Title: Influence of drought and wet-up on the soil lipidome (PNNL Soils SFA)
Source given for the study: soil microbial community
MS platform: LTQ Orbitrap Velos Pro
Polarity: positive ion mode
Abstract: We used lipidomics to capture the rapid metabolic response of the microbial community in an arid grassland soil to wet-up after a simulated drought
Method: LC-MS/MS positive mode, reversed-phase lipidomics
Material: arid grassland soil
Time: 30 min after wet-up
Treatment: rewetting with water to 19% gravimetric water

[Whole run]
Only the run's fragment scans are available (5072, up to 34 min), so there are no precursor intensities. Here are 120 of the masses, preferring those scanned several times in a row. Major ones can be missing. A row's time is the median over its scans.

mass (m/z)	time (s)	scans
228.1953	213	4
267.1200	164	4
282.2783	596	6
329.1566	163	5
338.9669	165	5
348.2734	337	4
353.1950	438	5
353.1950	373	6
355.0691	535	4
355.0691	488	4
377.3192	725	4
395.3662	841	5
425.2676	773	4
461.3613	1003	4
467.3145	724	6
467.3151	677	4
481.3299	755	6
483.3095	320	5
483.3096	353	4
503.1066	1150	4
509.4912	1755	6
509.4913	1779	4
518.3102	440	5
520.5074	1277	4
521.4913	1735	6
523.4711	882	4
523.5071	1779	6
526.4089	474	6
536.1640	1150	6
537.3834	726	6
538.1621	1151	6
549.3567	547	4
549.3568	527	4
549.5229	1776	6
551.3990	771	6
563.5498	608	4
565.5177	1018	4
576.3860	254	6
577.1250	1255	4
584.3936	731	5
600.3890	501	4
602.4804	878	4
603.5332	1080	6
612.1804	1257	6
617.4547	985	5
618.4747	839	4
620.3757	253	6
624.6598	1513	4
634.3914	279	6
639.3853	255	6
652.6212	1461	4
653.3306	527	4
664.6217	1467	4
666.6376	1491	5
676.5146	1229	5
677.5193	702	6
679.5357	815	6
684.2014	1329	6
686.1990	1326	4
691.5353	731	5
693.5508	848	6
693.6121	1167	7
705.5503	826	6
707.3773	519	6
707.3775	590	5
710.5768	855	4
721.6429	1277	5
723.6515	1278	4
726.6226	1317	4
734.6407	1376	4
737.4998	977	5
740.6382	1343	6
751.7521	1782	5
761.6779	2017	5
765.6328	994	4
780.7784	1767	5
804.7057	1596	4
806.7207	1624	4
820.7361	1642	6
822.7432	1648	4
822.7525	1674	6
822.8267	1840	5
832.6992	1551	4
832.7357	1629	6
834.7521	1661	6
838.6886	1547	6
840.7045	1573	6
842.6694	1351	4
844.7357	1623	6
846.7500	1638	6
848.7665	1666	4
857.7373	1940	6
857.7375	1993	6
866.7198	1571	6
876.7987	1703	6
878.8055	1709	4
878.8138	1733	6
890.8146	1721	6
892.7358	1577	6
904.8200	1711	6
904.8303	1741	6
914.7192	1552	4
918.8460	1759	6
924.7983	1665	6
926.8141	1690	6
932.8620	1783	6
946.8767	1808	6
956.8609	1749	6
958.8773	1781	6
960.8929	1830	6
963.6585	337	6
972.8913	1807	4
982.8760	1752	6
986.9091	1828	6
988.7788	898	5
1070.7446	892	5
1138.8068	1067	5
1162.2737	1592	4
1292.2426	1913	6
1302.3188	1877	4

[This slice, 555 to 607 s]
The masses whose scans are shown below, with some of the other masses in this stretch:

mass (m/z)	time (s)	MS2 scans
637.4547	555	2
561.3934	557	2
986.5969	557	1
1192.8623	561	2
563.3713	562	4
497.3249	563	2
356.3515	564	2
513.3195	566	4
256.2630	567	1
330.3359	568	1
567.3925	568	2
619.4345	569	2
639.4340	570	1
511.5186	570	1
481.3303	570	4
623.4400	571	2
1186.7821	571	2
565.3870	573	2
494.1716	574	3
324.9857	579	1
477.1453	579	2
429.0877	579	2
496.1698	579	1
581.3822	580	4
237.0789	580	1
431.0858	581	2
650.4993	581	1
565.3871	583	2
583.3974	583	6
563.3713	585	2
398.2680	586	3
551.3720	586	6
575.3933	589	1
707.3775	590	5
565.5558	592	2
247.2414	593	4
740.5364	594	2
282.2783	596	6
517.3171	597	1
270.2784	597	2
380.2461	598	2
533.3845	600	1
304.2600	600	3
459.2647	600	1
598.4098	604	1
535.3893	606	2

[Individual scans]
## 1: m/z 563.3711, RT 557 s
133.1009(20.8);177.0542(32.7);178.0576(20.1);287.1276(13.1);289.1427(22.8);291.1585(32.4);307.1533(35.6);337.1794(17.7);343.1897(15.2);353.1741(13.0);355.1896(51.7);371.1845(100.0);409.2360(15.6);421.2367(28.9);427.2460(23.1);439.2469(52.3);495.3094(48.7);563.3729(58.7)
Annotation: Tentative composition C36H51O5+.
Peaks:
- 133.1009 C10H13+
- 177.0542 C10H9O3+
- 287.1276 C17H19O4+
- 289.1427 C17H21O4+
- 291.1585 C17H23O4+
- 307.1533 C17H23O5+
- 337.1794 C22H25O3+
- 343.1897 C21H27O4+
- 353.1741 C22H25O4+
- 355.1896 C22H27O4+
- 371.1845 C22H27O5+
- 409.2360 C26H33O4+
- 421.2367 C27H33O4+
- 427.2460 C26H35O5+
- 439.2469 C27H35O5+
- 495.3094 C31H43O5+
- 563.3729 C36H51O5+ (precursor)

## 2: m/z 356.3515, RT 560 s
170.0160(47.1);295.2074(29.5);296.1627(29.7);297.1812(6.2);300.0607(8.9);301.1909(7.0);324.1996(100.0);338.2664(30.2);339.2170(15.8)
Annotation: Tentative composition C22H46NO2+. Some main peaks are unassigned, so the spectrum may be mixed.

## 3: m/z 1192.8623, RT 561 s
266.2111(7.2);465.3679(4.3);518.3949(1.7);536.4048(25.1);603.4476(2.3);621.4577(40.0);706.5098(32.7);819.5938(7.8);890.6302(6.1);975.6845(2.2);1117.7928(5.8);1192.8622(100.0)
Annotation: C61H114N11O12+; most likely C61H113N11O12 as [M+H]+. No structure assigned.

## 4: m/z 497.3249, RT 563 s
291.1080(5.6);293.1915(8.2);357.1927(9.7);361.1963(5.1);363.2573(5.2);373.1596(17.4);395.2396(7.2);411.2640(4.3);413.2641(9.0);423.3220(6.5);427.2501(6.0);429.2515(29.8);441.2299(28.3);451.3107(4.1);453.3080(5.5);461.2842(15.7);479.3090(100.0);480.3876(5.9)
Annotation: The ion is C31H45O5+. This scan alone may not settle the call.

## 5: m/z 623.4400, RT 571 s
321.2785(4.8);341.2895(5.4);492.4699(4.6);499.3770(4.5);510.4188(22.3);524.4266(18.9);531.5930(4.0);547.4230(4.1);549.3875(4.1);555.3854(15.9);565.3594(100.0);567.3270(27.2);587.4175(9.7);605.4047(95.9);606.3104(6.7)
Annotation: Tentative composition C38H59N2O5+. This scan alone may not settle the call.

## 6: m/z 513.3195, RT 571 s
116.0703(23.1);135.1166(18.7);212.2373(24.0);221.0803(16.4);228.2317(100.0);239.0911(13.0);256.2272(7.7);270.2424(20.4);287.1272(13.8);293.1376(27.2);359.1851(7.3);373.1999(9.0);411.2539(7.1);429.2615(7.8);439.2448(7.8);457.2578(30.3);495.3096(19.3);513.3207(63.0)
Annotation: The ion is C31H45O6+. This scan alone may not settle the call.

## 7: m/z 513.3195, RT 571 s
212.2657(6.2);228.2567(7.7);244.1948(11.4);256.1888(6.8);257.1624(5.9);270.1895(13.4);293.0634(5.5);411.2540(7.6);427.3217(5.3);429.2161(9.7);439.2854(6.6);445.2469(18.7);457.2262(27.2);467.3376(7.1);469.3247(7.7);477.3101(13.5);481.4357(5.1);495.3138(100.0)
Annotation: The ion is C31H45O6+. This scan alone may not settle the call.

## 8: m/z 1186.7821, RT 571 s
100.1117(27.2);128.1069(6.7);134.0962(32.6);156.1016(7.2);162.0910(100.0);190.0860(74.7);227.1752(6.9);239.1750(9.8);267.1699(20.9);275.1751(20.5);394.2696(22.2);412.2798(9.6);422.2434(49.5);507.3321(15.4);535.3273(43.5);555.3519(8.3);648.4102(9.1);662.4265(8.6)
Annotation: Small ions: 156.1016 C8H14NO2+, 134.0962 C9H12N+, 128.1069 C7H14NO+, 100.1117 C6H14N+. No confident formula. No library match.

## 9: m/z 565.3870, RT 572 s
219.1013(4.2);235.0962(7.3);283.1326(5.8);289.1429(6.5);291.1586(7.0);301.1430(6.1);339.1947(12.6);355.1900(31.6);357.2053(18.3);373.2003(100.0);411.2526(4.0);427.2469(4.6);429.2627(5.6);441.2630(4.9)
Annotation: Tentative composition C36H53O5+. Class: Prenol lipids.
Peaks:
- 219.1013 C13H15O3+
- 235.0962 C13H15O4+
- 283.1326 C18H19O3+
- 289.1429 C17H21O4+
- 291.1586 C17H23O4+
- 301.1430 C18H21O4+
- 339.1947 C22H27O3+
- 355.1900 C22H27O4+
- 357.2053 C22H29O4+
- 373.2003 C22H29O5+
- 411.2526 C26H35O4+
- 427.2469 C26H35O5+
- 429.2627 C26H37O5+
- 441.2630 C27H37O5+

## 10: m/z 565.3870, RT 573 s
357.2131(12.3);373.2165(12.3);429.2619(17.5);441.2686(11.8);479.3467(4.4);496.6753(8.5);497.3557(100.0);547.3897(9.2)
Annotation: Tentative composition C36H53O5+. This scan alone may not settle the call. Some main peaks are unassigned, so the spectrum may be mixed.

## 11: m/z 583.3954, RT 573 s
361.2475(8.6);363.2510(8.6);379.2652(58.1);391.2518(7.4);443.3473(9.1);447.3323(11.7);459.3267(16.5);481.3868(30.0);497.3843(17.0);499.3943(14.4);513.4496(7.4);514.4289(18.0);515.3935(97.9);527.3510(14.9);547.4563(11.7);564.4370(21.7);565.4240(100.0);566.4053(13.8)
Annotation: Tentative composition C36H55O6+. This scan alone may not settle the call. Some main peaks are unassigned, so the spectrum may be mixed.

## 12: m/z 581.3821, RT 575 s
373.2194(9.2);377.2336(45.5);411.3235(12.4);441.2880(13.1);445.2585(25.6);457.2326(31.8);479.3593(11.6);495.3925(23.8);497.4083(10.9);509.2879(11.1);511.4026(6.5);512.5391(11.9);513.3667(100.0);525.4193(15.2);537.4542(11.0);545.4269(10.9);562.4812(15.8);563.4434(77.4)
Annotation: Tentative composition C36H53O6+. This scan alone may not settle the call. Some main peaks are unassigned, so the spectrum may be mixed.

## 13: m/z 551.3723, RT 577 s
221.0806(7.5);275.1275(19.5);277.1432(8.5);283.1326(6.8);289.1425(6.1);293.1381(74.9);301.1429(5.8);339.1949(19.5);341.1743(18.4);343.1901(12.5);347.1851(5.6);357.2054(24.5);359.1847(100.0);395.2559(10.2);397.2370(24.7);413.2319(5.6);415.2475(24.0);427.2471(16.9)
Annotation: Tentative composition C35H51O5+. Class: Prenol lipids.
Peaks:
- 221.0806 C12H13O4+
- 275.1275 C16H19O4+
- 277.1432 C16H21O4+
- 283.1326 C18H19O3+
- 289.1425 C17H21O4+
- 293.1381 C16H21O5+
- 301.1429 C18H21O4+
- 339.1949 C22H27O3+
- 341.1743 C21H25O4+
- 343.1901 C21H27O4+
- 347.1851 C20H27O5+
- 357.2054 C22H29O4+
- 359.1847 C21H27O5+
- 395.2559 C26H35O3+
- 397.2370 C25H33O4+
- 413.2319 C25H33O5+
- 415.2475 C25H35O5+
- 427.2471 C26H35O5+

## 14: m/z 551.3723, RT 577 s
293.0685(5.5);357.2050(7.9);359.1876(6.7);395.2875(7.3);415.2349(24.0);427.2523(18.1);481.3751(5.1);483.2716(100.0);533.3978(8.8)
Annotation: Tentative composition C35H51O5+. This scan alone may not settle the call. Some main peaks are unassigned, so the spectrum may be mixed.

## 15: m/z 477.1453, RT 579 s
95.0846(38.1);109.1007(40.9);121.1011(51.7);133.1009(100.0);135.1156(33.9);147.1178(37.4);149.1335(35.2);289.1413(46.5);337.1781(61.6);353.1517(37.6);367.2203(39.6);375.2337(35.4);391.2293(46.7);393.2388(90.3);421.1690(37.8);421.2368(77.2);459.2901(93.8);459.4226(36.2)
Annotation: Small ions: 133.1009 C10H13+, 121.1011 C9H13+, 109.1007 C8H13+, 95.0846 C7H11+. No confident formula. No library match.

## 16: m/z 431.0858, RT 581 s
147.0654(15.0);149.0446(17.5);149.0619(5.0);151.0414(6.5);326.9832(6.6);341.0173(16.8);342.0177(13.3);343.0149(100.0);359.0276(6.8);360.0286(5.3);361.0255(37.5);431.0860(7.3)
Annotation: Likely metal adduct ion.

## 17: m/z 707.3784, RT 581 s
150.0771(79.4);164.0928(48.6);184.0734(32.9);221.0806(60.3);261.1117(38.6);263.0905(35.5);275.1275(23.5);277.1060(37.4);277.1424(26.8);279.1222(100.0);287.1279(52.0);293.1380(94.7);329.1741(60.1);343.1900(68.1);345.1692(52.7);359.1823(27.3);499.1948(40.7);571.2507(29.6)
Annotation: Small ions: 150.0771 C6H8N5+. No confident formula. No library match.

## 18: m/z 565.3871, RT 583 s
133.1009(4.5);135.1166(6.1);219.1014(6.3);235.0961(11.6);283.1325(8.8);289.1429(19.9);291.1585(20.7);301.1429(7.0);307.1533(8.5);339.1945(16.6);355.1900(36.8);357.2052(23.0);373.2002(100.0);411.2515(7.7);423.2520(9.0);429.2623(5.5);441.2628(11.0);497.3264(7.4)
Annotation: Tentative composition C36H53O5+. Class: Prenol lipids.
Peaks:
- 133.1009 C10H13+
- 135.1166 C10H15+
- 219.1014 C13H15O3+
- 235.0961 C13H15O4+
- 283.1325 C18H19O3+
- 289.1429 C17H21O4+
- 291.1585 C17H23O4+
- 301.1429 C18H21O4+
- 307.1533 C17H23O5+
- 339.1945 C22H27O3+
- 355.1900 C22H27O4+
- 357.2052 C22H29O4+
- 373.2002 C22H29O5+
- 411.2515 C26H35O4+
- 423.2520 C27H35O4+
- 429.2623 C26H37O5+
- 441.2628 C27H37O5+
- 497.3264 C31H45O5+

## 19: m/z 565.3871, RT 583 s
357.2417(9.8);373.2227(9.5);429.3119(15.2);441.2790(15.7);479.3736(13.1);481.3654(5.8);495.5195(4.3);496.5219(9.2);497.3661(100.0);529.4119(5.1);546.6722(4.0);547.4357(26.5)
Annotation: Tentative composition C36H53O5+. This scan alone may not settle the call.

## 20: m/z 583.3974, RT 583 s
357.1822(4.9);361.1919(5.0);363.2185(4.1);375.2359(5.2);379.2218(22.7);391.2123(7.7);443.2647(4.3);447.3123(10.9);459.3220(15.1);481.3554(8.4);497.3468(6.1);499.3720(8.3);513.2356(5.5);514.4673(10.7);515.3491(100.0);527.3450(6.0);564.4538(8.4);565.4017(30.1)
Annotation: C36H55O6+; most likely C36H54O6 as [M+H]+. No structure assigned. This scan alone may not settle the call.
Peaks:
- 391.2123 C22H31O6+
- 515.3491 C35H47O3+

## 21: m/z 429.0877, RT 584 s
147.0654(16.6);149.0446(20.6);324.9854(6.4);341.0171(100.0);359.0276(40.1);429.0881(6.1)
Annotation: Likely siloxane background ion.

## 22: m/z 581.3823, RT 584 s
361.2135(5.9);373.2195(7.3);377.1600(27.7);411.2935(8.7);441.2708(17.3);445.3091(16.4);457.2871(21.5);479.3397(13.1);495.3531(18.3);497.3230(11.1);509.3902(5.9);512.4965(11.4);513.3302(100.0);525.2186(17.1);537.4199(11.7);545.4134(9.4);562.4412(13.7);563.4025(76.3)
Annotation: Tentative composition C36H53O6+. This scan alone may not settle the call. Some main peaks are unassigned, so the spectrum may be mixed.

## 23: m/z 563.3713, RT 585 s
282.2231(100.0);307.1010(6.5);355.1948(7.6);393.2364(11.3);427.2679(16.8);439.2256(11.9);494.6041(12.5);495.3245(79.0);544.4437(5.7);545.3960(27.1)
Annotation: Tentative composition C36H51O5+. Another ion of the same compound would help confirm this. Some main peaks are unassigned, so the spectrum may be mixed.

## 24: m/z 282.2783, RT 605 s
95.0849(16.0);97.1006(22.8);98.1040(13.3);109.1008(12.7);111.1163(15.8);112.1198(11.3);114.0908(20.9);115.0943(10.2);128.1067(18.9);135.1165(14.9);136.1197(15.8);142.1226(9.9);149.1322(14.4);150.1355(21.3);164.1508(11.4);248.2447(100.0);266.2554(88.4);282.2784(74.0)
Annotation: The ion is C18H36NO+. Some main peaks are unassigned, so the spectrum may be mixed.

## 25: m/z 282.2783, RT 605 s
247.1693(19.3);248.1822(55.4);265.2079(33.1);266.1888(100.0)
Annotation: Tentative composition C18H36NO+. Some main peaks are unassigned, so the spectrum may be mixed.

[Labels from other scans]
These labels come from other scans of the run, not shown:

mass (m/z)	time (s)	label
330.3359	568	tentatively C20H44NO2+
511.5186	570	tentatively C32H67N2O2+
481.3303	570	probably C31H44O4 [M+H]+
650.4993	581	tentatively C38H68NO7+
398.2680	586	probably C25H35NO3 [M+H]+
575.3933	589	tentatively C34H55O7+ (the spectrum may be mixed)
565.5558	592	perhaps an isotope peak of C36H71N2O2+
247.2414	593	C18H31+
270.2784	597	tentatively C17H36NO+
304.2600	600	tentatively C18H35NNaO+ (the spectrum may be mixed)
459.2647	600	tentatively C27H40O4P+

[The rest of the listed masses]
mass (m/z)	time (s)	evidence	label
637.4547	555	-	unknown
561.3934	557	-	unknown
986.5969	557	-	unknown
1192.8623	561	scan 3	probably C61H113N11O12 [M+H]+
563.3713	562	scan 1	tentatively C36H51O5+
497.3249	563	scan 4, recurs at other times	probably C31H45O5+ (perhaps background, or a peak's tail)
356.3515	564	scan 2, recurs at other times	tentatively C22H46NO2+ (the spectrum may be mixed) (perhaps background, or a peak's tail)
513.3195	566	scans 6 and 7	probably C31H45O6+
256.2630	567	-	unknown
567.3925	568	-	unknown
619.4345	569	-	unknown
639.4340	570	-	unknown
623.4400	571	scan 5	tentatively C38H59N2O5+
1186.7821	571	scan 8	unknown
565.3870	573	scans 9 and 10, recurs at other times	tentatively C36H53O5+ (perhaps background, or a peak's tail)
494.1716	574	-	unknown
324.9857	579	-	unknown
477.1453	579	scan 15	unknown
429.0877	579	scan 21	probably a siloxane background ion
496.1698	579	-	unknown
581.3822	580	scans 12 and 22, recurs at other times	tentatively C36H53O6+ (the spectrum may be mixed) (perhaps background, or a peak's tail)
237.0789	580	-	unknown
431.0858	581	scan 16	probably a metal adduct ion
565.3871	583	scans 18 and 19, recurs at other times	tentatively C36H53O5+ (perhaps background, or a peak's tail)
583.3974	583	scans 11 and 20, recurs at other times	probably C36H54O6 [M+H]+ (perhaps background, or a peak's tail)
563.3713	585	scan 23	tentatively C36H51O5+ (the spectrum may be mixed)
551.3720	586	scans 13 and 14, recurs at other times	tentatively C35H51O5+ (perhaps background, or a peak's tail)
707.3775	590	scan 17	unknown
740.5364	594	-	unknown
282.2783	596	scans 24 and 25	probably C18H36NO+ (the spectrum may be mixed)
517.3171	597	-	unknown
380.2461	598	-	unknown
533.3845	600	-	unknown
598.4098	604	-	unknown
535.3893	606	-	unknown